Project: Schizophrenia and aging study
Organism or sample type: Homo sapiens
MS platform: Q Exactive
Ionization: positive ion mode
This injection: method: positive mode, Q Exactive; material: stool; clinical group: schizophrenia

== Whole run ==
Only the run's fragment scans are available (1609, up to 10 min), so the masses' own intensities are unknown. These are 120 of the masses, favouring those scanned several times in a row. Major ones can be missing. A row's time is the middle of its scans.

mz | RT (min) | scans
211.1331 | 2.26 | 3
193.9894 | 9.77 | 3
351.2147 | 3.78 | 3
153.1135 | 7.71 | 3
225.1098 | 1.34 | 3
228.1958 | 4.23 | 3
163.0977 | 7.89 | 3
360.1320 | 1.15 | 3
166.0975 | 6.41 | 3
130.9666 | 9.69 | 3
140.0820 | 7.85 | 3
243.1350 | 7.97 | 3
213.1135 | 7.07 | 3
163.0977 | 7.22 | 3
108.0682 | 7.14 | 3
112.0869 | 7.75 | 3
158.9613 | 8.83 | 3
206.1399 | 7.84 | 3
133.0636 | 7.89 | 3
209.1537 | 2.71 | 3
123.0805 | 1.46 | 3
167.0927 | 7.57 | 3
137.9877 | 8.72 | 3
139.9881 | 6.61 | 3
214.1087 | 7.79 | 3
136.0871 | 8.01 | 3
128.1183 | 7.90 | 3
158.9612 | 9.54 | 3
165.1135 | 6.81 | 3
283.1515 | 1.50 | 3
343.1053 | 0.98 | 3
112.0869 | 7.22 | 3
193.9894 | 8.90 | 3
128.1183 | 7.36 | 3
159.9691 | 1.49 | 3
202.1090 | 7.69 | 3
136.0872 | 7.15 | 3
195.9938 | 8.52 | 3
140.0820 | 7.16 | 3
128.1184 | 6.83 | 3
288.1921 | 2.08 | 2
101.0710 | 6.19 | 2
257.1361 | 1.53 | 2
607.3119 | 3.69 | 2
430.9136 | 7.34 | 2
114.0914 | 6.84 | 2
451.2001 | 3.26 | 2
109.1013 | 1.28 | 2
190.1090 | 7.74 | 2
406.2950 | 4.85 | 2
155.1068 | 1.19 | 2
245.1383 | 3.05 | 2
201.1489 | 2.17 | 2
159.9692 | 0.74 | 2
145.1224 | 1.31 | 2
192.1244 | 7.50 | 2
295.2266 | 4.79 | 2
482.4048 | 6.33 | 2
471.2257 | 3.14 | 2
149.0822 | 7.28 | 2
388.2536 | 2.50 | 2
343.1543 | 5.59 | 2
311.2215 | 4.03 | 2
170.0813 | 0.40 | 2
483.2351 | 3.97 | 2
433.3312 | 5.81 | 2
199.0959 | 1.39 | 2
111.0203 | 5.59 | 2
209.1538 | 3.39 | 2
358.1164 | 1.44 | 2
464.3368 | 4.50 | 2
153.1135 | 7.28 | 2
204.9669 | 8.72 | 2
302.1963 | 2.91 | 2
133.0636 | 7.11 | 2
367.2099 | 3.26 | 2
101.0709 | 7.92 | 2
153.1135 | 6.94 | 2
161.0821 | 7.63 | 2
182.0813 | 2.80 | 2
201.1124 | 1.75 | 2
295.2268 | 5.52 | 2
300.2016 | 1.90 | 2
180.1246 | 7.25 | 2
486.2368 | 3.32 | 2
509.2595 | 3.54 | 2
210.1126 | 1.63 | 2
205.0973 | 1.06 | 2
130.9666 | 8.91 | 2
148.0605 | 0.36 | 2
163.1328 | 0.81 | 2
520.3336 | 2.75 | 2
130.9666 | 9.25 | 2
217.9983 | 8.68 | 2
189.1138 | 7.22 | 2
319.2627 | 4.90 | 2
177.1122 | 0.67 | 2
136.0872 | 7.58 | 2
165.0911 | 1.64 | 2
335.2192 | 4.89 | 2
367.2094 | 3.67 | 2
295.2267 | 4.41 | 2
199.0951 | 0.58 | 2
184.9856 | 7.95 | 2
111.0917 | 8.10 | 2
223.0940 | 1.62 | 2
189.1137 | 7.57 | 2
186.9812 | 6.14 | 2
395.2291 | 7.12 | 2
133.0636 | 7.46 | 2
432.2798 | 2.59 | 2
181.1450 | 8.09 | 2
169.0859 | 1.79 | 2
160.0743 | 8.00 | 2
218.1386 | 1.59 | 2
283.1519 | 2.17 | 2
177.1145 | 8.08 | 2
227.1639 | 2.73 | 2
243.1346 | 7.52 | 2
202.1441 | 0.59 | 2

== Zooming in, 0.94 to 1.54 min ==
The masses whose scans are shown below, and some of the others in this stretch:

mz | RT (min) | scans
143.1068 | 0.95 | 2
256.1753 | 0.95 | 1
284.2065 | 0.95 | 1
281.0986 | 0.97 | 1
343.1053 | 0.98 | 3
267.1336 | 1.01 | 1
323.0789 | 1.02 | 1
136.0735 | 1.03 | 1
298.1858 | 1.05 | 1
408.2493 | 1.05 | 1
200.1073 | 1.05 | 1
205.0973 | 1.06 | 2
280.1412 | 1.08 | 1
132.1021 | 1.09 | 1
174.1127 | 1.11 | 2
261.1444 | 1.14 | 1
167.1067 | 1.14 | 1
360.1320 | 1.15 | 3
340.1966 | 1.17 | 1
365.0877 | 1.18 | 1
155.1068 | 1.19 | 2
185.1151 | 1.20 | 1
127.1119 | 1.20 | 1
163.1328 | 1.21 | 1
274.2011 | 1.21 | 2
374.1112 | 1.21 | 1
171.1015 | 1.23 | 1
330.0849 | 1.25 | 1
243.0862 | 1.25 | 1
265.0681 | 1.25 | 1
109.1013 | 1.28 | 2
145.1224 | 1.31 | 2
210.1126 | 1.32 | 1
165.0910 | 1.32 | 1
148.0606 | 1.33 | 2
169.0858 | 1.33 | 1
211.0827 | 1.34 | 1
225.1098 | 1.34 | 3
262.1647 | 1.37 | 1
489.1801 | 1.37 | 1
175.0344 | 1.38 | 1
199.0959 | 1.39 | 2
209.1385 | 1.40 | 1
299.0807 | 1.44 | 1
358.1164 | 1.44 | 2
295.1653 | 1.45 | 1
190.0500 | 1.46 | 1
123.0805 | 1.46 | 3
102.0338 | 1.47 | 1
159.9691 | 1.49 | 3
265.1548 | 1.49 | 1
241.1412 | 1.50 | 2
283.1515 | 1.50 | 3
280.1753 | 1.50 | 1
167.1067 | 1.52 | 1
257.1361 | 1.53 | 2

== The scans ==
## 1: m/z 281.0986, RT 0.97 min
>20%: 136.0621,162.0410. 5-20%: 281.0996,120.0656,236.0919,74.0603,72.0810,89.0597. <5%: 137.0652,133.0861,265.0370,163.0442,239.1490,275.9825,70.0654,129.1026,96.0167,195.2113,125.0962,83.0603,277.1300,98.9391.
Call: Tentatively 3-hydroxy-2-(7H-purin-6-ylcarbamoylamino)butanoic acid, CC(O)C(NC(=O)Nc1ncnc2nc[nH]c12)C(=O)O (C10H12N6O4, [M+H]+).
Peaks:
- 281.0996 precursor
- 162.0410 C6H4N5O+
- 136.0621 C5H6N5+
- 120.0656 C4H10NO3+
- 89.0597 C4H9O2+
- 74.0603 C3H8NO+
- 72.0810 C4H10N+
Ranked candidates for C10H12N6O4 [M+H]+:
- 3-hydroxy-2-(7H-purin-6-ylcarbamoylamino)butanoic acid, CC(O)C(NC(=O)Nc1ncnc2nc[nH]c12)C(=O)O: 0.64
- none of these: 0.36

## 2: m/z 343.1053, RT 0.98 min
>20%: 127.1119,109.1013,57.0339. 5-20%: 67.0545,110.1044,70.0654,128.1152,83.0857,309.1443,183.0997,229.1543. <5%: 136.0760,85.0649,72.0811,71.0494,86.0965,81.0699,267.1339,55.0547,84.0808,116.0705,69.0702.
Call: Fragments with one fitting formula: 127.1119 C8H15O+, 109.1013 C8H13+, 83.0857 C6H11+, 70.0654 C4H8N+, 67.0545 C5H7+, 57.0339 C3H5O+. Tentative formulas, best first: C14H20N2O6P+ 0.14; C19H16N2NaO3+ 0.08. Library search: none.

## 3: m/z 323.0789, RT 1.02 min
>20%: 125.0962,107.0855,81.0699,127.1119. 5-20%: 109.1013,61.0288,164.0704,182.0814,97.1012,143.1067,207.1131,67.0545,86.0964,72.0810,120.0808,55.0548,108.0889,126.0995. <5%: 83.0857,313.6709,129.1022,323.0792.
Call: Fragments with one fitting formula: 143.1067 C8H15O2+, 127.1119 C8H15O+, 125.0962 C8H13O+, 120.0808 C8H10N+, 109.1013 C8H13+, 107.0855 C8H11+, 97.1012 C7H13+, 86.0964 C5H12N+, 81.0699 C6H9+, 72.0810 C4H10N+, 67.0545 C5H7+, 61.0288 C2H5O2+. Tentative formulas, best first: C15H16ClN2O4+ 0.27. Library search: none.

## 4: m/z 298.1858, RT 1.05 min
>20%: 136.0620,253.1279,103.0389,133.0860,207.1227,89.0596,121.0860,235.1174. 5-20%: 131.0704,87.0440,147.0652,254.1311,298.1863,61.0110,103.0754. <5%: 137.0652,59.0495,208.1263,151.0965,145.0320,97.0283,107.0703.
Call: Likely formula C12H24O7 ([M+NH4]+, ion C12H28NO7+). This scan alone may not settle the call.
Peaks:
- 298.1863 precursor
- 253.1279 C10H21O7+ (C2H7N lost)
- 235.1174 C10H19O6+
- 207.1227 C9H19O5+ (C3H9NO2 lost)
- 147.0652 C6H11O4+
- 133.0860 C6H13O3+
- 131.0704 C6H11O3+
- 121.0860 C5H13O3+
- 103.0754 C5H11O2+
- 103.0389 C4H7O3+
- 89.0596 C4H9O2+
- 87.0440 C4H7O2+
- 59.0495 C3H7O+
Ranked candidates for C12H24O7 [M+NH4]+:
- CCOC(=O)COCCOCCOCCOCCO: 0.43
- none of these: 0.57

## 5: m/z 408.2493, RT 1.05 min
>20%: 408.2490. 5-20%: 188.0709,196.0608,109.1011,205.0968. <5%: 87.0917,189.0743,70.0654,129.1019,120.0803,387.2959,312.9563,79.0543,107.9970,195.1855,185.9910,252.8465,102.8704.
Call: Tentative formulas, best first: C21H34N3O5+ 0.75. Top candidate: [M+H]+ of C21H33N3O5. Assuming C21H34N3O5+: assigned product ions: 205.0968 C11H13N2O2+, 196.0608 C9H10NO4+, 195.1855 C12H23N2+, 188.0709 C11H10NO2+, 129.1019 C6H13N2O+, 120.0803 C8H10N+, 109.1011 C8H13+, 87.0917 C4H11N2+, 79.0543 C6H7+, 70.0654 C4H8N+. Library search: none.

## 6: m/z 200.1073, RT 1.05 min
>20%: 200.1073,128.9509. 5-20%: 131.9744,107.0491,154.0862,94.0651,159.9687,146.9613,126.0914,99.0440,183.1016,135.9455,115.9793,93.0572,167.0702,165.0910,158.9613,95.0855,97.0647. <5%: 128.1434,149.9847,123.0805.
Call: Likely formula C13H13NO ([M+H]+, ion C13H14NO+).

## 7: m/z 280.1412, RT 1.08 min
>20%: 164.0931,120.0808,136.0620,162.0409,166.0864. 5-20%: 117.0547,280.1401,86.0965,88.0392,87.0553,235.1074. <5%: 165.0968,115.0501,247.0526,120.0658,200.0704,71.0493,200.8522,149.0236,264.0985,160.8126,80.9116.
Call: Fragments with one fitting formula: 164.0931 C7H10N5+, 162.0409 C6H4N5O+, 136.0620 C5H6N5+, 120.0808 C8H10N+, 117.0547 C5H9O3+, 88.0392 C3H6NO2+, 87.0553 C3H7N2O+, 86.0965 C5H12N+. Possible markers: 136.0620 (protonated adenine), 120.0808 (phenylalanine immonium). No formula scored well. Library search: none.

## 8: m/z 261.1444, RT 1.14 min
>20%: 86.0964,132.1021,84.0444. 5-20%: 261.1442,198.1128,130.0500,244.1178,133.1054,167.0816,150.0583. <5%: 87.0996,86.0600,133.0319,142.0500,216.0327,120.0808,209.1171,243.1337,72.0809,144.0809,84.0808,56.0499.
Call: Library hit: gamma-Glutamylleucine; C11H20N2O5; [M+H]+; CC(C)CC(NC(=O)CCC(N)C(=O)O)C(=O)O. Regioisomers cannot be ruled out by MS2. (Organic acids and derivatives / Carboxylic acids and derivatives).
Peaks:
- 261.1442 precursor
- 244.1178 C11H18NO5+ (NH3 lost)
- 243.1337 C11H19N2O4+ (H2O lost)
- 198.1128 C10H16NO3+ (CH5NO2 lost)
- 142.0500 C6H8NO3+
- 132.1021 C6H14NO2+
- 130.0500 C5H8NO3+
- 86.0964 C5H12N+
- 86.0600 C4H8NO+
- 84.0444 C4H6NO+
- 56.0499 C3H6N+

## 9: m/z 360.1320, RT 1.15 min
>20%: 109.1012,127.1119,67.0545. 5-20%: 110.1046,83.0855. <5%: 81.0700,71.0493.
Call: Likely formula C12H22O9S ([M+NH4]+, ion C12H26NO9S+). Another ion of the same compound would help confirm this.
Peaks:
- 127.1119 C8H15O+
- 109.1012 C8H13+
- 83.0855 C6H11+
- 67.0545 C5H7+

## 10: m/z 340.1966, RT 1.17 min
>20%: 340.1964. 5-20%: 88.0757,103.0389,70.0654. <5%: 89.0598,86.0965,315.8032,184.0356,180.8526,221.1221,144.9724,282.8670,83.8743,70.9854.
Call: Fragments with one fitting formula: 103.0389 C4H7O3+, 89.0598 C4H9O2+, 88.0757 C4H10NO+, 86.0965 C5H12N+, 70.0654 C4H8N+. Possible markers: 89.0598 (polyethylene glycol unit), 86.0965 (leucine or isoleucine immonium), 70.0654 (proline immonium). Tentative formulas, best first: C14H30NO8+ 0.47. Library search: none.

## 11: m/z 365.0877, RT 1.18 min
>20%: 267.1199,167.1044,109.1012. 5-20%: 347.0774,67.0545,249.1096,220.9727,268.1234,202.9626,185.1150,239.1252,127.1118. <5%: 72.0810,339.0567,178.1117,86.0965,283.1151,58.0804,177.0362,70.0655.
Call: Elutes with scan 9, and the two masses fit one molecule, C12H22O9S, as [M+NH4]+ there and [M+Na]+ here. That would make the ion C12H22NaO9S+.
Peaks:
- 347.0774 C12H20NaO8S+ (H2O lost)
- 283.1151 C12H20NaO6+ (H2O3S lost)
- 267.1199 C12H20NaO5+ (H2O4S lost)
- 239.1252 C11H20NaO4+
- 220.9727 C4H6NaO7S+
- 202.9626 C4H4NaO6S+
- 185.1150 C8H18NaO3+
- 167.1044 C8H16NaO2+
- 127.1118 C8H15O+
- 109.1012 C8H13+
- 67.0545 C5H7+

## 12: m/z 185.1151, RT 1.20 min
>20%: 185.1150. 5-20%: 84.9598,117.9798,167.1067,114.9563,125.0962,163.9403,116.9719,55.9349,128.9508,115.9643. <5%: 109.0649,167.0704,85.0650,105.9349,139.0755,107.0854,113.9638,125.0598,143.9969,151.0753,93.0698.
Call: Composition C8H18NaO3+; not identified further. Another ion of the same compound would help confirm this.

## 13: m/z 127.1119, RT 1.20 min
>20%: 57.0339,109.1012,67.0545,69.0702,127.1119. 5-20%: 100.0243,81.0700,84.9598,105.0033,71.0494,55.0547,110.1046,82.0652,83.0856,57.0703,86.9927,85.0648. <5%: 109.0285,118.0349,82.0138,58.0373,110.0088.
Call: Composition C8H15O+; not identified further.
Peaks:
- 127.1119 precursor
- 109.1012 C8H13+ (H2O lost)
- 85.0648 C5H9O+ (C3H6 lost)
- 83.0856 C6H11+ (C2H4O lost)
- 81.0700 C6H9+ (C2H6O lost)
- 71.0494 C4H7O+ (C4H8 lost)
- 69.0702 C5H9+ (C3H6O lost)
- 67.0545 C5H7+ (C3H8O lost)
- 57.0703 C4H9+ (C4H6O lost)
- 57.0339 C3H5O+ (C5H10 lost)
- 55.0547 C4H7+ (C4H8O lost)

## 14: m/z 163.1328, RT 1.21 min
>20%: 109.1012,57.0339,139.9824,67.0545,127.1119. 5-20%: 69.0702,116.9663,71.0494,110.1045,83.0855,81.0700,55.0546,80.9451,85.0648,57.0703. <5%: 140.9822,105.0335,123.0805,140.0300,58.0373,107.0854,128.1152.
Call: Likely formula C8H18O3 ([M+H]+, ion C8H19O3+).
Peaks:
- 127.1119 C8H15O+ (2 H2O lost)
- 109.1012 C8H13+ (3 H2O lost)
- 85.0648 C5H9O+
- 83.0855 C6H11+
- 81.0700 C6H9+
- 71.0494 C4H7O+
- 69.0702 C5H9+
- 67.0545 C5H7+
- 57.0703 C4H9+
- 57.0339 C3H5O+
- 55.0546 C4H7+

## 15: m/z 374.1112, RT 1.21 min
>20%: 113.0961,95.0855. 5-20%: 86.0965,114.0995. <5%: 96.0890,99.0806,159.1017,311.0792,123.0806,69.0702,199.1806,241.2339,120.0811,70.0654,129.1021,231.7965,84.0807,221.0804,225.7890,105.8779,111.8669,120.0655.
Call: Fragments with one fitting formula: 113.0961 C7H13O+, 95.0855 C7H11+, 86.0965 C5H12N+. Tentative formulas, best first: C12H24NO10S+ 0.38. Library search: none.

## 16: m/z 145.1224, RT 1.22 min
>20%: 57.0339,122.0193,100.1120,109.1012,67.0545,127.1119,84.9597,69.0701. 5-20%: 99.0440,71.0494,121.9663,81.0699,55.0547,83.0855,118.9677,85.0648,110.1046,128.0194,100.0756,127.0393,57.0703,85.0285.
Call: Likely formula C8H16O2 ([M+H]+, ion C8H17O2+).
Peaks:
- 127.1119 C8H15O+ (H2O lost)
- 109.1012 C8H13+ (2 H2O lost)
- 85.0648 C5H9O+ (C3H8O lost)
- 83.0855 C6H11+ (C2H6O2 lost)
- 81.0699 C6H9+
- 71.0494 C4H7O+ (C4H10O lost)
- 69.0701 C5H9+ (C3H8O2 lost)
- 67.0545 C5H7+
- 57.0703 C4H9+ (C4H8O2 lost)
- 57.0339 C3H5O+ (C5H12O lost)
- 55.0547 C4H7+ (C4H10O2 lost)

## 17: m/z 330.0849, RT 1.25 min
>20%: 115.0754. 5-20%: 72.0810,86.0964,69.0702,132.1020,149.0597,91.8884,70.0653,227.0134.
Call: Fragments with one fitting formula: 132.1020 C6H14NO2+, 115.0754 C6H11O2+, 86.0964 C5H12N+, 72.0810 C4H10N+, 70.0653 C4H8N+, 69.0702 C5H9+. Tentative formulas, best first: C13H17ClN3O5+ 0.24. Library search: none.

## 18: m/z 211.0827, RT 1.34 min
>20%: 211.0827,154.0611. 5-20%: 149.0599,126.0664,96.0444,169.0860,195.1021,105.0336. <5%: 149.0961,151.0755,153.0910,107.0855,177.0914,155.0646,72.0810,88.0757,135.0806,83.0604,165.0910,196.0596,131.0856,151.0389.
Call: Likely formula C8H10N4O3 ([M+H]+, ion C8H11N4O3+).
Peaks:
- 211.0827 precursor
- 154.0611 C6H8N3O2+ (C2H3NO lost)
- 126.0664 C5H8N3O+ (C3H3NO2 lost)
- 96.0444 C5H6NO+
- 83.0604 C4H7N2+
Ranked candidates for C8H10N4O3 [M+H]+:
- 1,3,7-trimethyluric acid, Cn1c(=O)c2c(nc(O)n2C)n(C)c1=O: 0.41
- 1,7,9-trimethyl-3H-purine-2,6,8-trione, Cn1c(=O)[nH]c2c(c1=O)n(C)c(=O)n2C: 0.12
- 1,3,9-trimethyluric acid, Cn1c(=O)c2[nH]c(=O)n(C)c2n(C)c1=O: 0.10
- none of these: 0.37

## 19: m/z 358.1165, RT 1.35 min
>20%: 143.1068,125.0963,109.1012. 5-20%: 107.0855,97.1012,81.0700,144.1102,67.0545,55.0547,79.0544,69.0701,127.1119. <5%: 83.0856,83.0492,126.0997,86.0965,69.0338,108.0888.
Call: Tentative formulas, best first: C12H24NO9S+ 0.64. Assuming C12H24NO9S+: fragments: 143.1068 C8H15O2+, 127.1119 C8H15O+, 125.0963 C8H13O+, 109.1012 C8H13+, 107.0855 C8H11+, 97.1012 C7H13+, 81.0700 C6H9+, 79.0544 C6H7+, 69.0701 C5H9+, 67.0545 C5H7+, 55.0547 C4H7+. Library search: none.

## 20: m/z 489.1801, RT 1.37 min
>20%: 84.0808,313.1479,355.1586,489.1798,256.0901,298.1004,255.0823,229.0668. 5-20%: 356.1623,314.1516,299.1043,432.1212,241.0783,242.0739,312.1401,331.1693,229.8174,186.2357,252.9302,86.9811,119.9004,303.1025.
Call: [M+H]+ of C23H28N4O6S, probably Cc1cc2c(s1)N(C1OC(C(=O)O)C(O)C(O)C1O)c1ccccc1N=C2N1CCN(C)CC1. Likely class: Benzodiazepines.
Peaks:
- 489.1798 precursor
- 313.1479 C17H21N4S+ from *N1c2ccccc2N=C(N2CCN(C)CC2)c2cc(C)sc21
- 303.1025 C20H15O3+
- 298.1004 C16H16N3OS+
- 256.0901 C14H14N3S+
- 255.0823 C14H13N3S+•
- 242.0739 C13H12N3S+
- 229.0668 C12H11N3S+•
- 84.0808 C5H10N+
Ranked candidates:
- Cc1cc2c(s1)N(C1OC(C(=O)O)C(O)C(O)C1O)c1ccccc1N=C2N1CCN(C)CC1 as [M+H]+: 0.71
- Cc1cc2c(s1)Nc1ccccc1N=C2N1CC[N+](C)(C2OC(C(=O)O)C(O)C(O)C2O)CC1 as [M]+: 0.04
- none of these: 0.25

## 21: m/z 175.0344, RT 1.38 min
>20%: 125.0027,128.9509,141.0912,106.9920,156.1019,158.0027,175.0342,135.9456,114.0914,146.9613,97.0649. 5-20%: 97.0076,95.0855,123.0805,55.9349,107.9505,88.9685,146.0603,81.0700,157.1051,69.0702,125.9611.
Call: No formula scored well. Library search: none.

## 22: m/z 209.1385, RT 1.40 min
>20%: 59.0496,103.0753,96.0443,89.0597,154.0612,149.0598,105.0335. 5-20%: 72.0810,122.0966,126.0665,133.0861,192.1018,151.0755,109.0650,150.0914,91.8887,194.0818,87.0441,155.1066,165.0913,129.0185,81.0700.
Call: Likely formula C9H20O5 ([M+H]+, ion C9H21O5+).
Peaks:
- 155.1066 C9H15O2+ (3 H2O lost)
- 133.0861 C6H13O3+ (C3H8O2 lost)
- 109.0650 C7H9O+
- 103.0753 C5H11O2+
- 89.0597 C4H9O2+
- 87.0441 C4H7O2+
- 81.0700 C6H9+
- 59.0496 C3H7O+
Ranked candidates for C9H20O5 [M+H]+:
- COCCOCCOCCOCCO: 0.52
- none of these: 0.48

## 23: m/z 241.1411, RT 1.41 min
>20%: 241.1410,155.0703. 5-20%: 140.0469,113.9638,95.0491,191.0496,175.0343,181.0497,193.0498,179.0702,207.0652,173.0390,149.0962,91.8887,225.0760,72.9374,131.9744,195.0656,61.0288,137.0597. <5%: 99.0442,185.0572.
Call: Fragments with one fitting formula: 61.0288 C2H5O2+. No formula scored well. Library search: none.

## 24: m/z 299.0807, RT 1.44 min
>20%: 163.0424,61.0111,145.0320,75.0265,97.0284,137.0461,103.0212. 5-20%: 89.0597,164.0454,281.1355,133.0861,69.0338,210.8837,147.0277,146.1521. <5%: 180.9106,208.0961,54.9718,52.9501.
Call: Putatively 5'-Methylthioinosine (C11H14N4O4S, [M+H]+): CSCC1OC(n2cnc3c(=O)nc[nH]c32)C(O)C1O.
Peaks:
- 163.0424 C6H11O3S+ from *C1OC(CSC)C(O)C1O
- 145.0320 C6H9O2S+
- 137.0461 C5H5N4O+ from *n1cnc2c(=O)nc[nH]c21
- 103.0212 C4H7OS+
- 97.0284 C5H5O2+
- 75.0265 C3H7S+
- 69.0338 C4H5O+
- 61.0111 C2H5S+

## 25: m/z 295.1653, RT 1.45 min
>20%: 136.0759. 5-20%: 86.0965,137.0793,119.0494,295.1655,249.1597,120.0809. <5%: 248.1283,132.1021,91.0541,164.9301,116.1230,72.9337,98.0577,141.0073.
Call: H-Tyr-Leu-OH, CC(C)CC(NC(=O)C(N)Cc1ccc(O)cc1)C(=O)O or a close isomer (C15H22N2O4, [M+H]+). Likely class: Carboxylic acids and derivatives.
Peaks:
- 295.1655 precursor
- 249.1597 C14H21N2O2+ (CH2O2 lost)
- 248.1283 C14H18NO3+ (CH5NO lost)
- 136.0759 C8H10NO+
- 132.1021 C6H14NO2+
- 120.0809 C8H10N+
- 119.0494 C8H7O+
- 86.0965 C5H12N+
Ranked candidates for C15H22N2O4 [M+H]+:
- H-Tyr-Leu-OH, CC(C)CC(NC(=O)C(N)Cc1ccc(O)cc1)C(=O)O: 0.20
- H-Tyr-Ile-OH, CCC(C)C(NC(=O)C(N)Cc1ccc(O)cc1)C(=O)O: 0.09
- none of these: 0.71

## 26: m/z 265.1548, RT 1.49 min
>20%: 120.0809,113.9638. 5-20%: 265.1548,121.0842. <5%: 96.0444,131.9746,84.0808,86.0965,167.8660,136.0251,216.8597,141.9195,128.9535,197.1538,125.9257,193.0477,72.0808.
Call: Likely formula C14H20N2O3 ([M+H]+, ion C14H21N2O3+). Likely class: Carboxylic acids and derivatives.
Peaks:
- 265.1548 precursor
- 120.0809 C8H10N+
- 96.0444 C5H6NO+
Ranked candidates for C14H20N2O3 [M+H]+:
- Phenylalanylvaline, CC(C)C(NC(=O)C(N)Cc1ccccc1)C(=O)O: 0.09
- CC(C)C(NC(=O)CNCc1ccccc1)C(=O)O: 0.05
- none of these: 0.86

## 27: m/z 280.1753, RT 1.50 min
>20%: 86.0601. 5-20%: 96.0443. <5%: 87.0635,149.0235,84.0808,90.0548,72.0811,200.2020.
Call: Best ion formula, uncertain: C12H26NO6+.
Peaks:
- 96.0443 C5H6NO+
- 86.0601 C4H8NO+

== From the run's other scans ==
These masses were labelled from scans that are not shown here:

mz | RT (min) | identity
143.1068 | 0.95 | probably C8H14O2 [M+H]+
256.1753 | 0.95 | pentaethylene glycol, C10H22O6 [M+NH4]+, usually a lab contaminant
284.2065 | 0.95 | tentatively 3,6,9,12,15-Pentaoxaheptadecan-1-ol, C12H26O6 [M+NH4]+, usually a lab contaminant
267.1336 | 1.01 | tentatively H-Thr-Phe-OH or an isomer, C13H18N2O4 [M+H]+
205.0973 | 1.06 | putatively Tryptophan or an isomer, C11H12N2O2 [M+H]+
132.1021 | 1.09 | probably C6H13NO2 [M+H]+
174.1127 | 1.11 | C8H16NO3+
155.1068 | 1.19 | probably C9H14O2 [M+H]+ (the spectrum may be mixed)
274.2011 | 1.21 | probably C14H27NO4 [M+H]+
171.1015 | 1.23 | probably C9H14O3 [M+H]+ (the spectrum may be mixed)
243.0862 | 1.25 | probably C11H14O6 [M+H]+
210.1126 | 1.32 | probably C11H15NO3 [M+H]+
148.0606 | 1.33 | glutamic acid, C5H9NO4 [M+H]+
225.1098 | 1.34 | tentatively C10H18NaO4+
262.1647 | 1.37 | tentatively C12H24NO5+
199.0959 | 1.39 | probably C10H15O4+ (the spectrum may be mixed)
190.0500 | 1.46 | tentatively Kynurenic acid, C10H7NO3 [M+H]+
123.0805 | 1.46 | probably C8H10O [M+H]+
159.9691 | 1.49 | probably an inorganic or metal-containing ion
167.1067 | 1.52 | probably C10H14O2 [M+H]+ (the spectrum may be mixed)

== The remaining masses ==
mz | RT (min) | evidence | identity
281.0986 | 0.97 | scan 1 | tentatively 3-hydroxy-2-(7H-purin-6-ylcarbamoylamino)butanoic acid, C10H12N6O4 [M+H]+
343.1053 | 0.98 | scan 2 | unknown
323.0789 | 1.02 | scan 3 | unknown
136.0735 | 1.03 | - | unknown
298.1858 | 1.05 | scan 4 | probably C12H24O7 [M+NH4]+
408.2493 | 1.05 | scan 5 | unknown
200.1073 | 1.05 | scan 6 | probably C13H13NO [M+H]+
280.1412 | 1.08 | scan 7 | unknown
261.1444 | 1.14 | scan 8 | putatively gamma-Glutamylleucine or an isomer, C11H20N2O5 [M+H]+
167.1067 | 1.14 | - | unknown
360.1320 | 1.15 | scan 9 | probably C12H22O9S [M+NH4]+
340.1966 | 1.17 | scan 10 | unknown
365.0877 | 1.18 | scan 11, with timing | probably [M+Na]+ of the molecule that gives 360.1320 (C12H22O9S)
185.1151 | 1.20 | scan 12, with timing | probably [M+Na]+ of the molecule that gives 163.1328 (C8H18O3)
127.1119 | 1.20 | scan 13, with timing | probably [M+H-2H2O]+ of the molecule that gives 163.1328 (C8H18O3)
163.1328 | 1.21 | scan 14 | probably C8H18O3 [M+H]+
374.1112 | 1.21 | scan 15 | unknown
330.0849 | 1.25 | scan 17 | unknown
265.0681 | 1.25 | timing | probably [M+Na]+ of the molecule that gives 243.0862 (C11H14O6)
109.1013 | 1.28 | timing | probably [M+H-2H2O]+ of the molecule that gives 145.1224 (C8H16O2)
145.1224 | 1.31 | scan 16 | probably C8H16O2 [M+H]+
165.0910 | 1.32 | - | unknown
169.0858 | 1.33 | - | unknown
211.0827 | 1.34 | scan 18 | probably C8H10N4O3 [M+H]+
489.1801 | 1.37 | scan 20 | likely Cc1cc2c(s1)N(C1OC(C(=O)O)C(O)C(O)C1O)c1ccccc1N=C2N1CCN(C)CC1, C23H28N4O6S [M+H]+
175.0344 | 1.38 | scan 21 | unknown
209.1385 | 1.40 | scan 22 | probably C9H20O5 [M+H]+
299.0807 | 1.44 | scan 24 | putatively 5'-Methylthioinosine, C11H14N4O4S [M+H]+
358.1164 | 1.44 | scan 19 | unknown
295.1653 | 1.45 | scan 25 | H-Tyr-Leu-OH or an isomer, C15H22N2O4 [M+H]+
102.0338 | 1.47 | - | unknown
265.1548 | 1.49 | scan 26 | probably C14H20N2O3 [M+H]+
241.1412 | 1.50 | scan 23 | unknown
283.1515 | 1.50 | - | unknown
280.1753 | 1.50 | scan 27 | tentatively C12H26NO6+
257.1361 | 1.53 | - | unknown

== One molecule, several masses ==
- At 1.15 min, 2 masses probably come from one molecule, C12H22O9S: 360.1320 [M+NH4]+ and 365.0877 [M+Na]+.
- At 1.21 min, 3 masses probably come from one molecule, C8H18O3: 163.1328 [M+H]+, 185.1151 [M+Na]+ and 127.1119 [M+H-2H2O]+.
- At 1.25 min, 2 masses probably come from one molecule, C11H14O6: 243.0862 [M+H]+ and 265.0681 [M+Na]+.
- At 1.31 min, 2 masses probably come from one molecule, C8H16O2: 145.1224 [M+H]+ and 109.1013 [M+H-2H2O]+.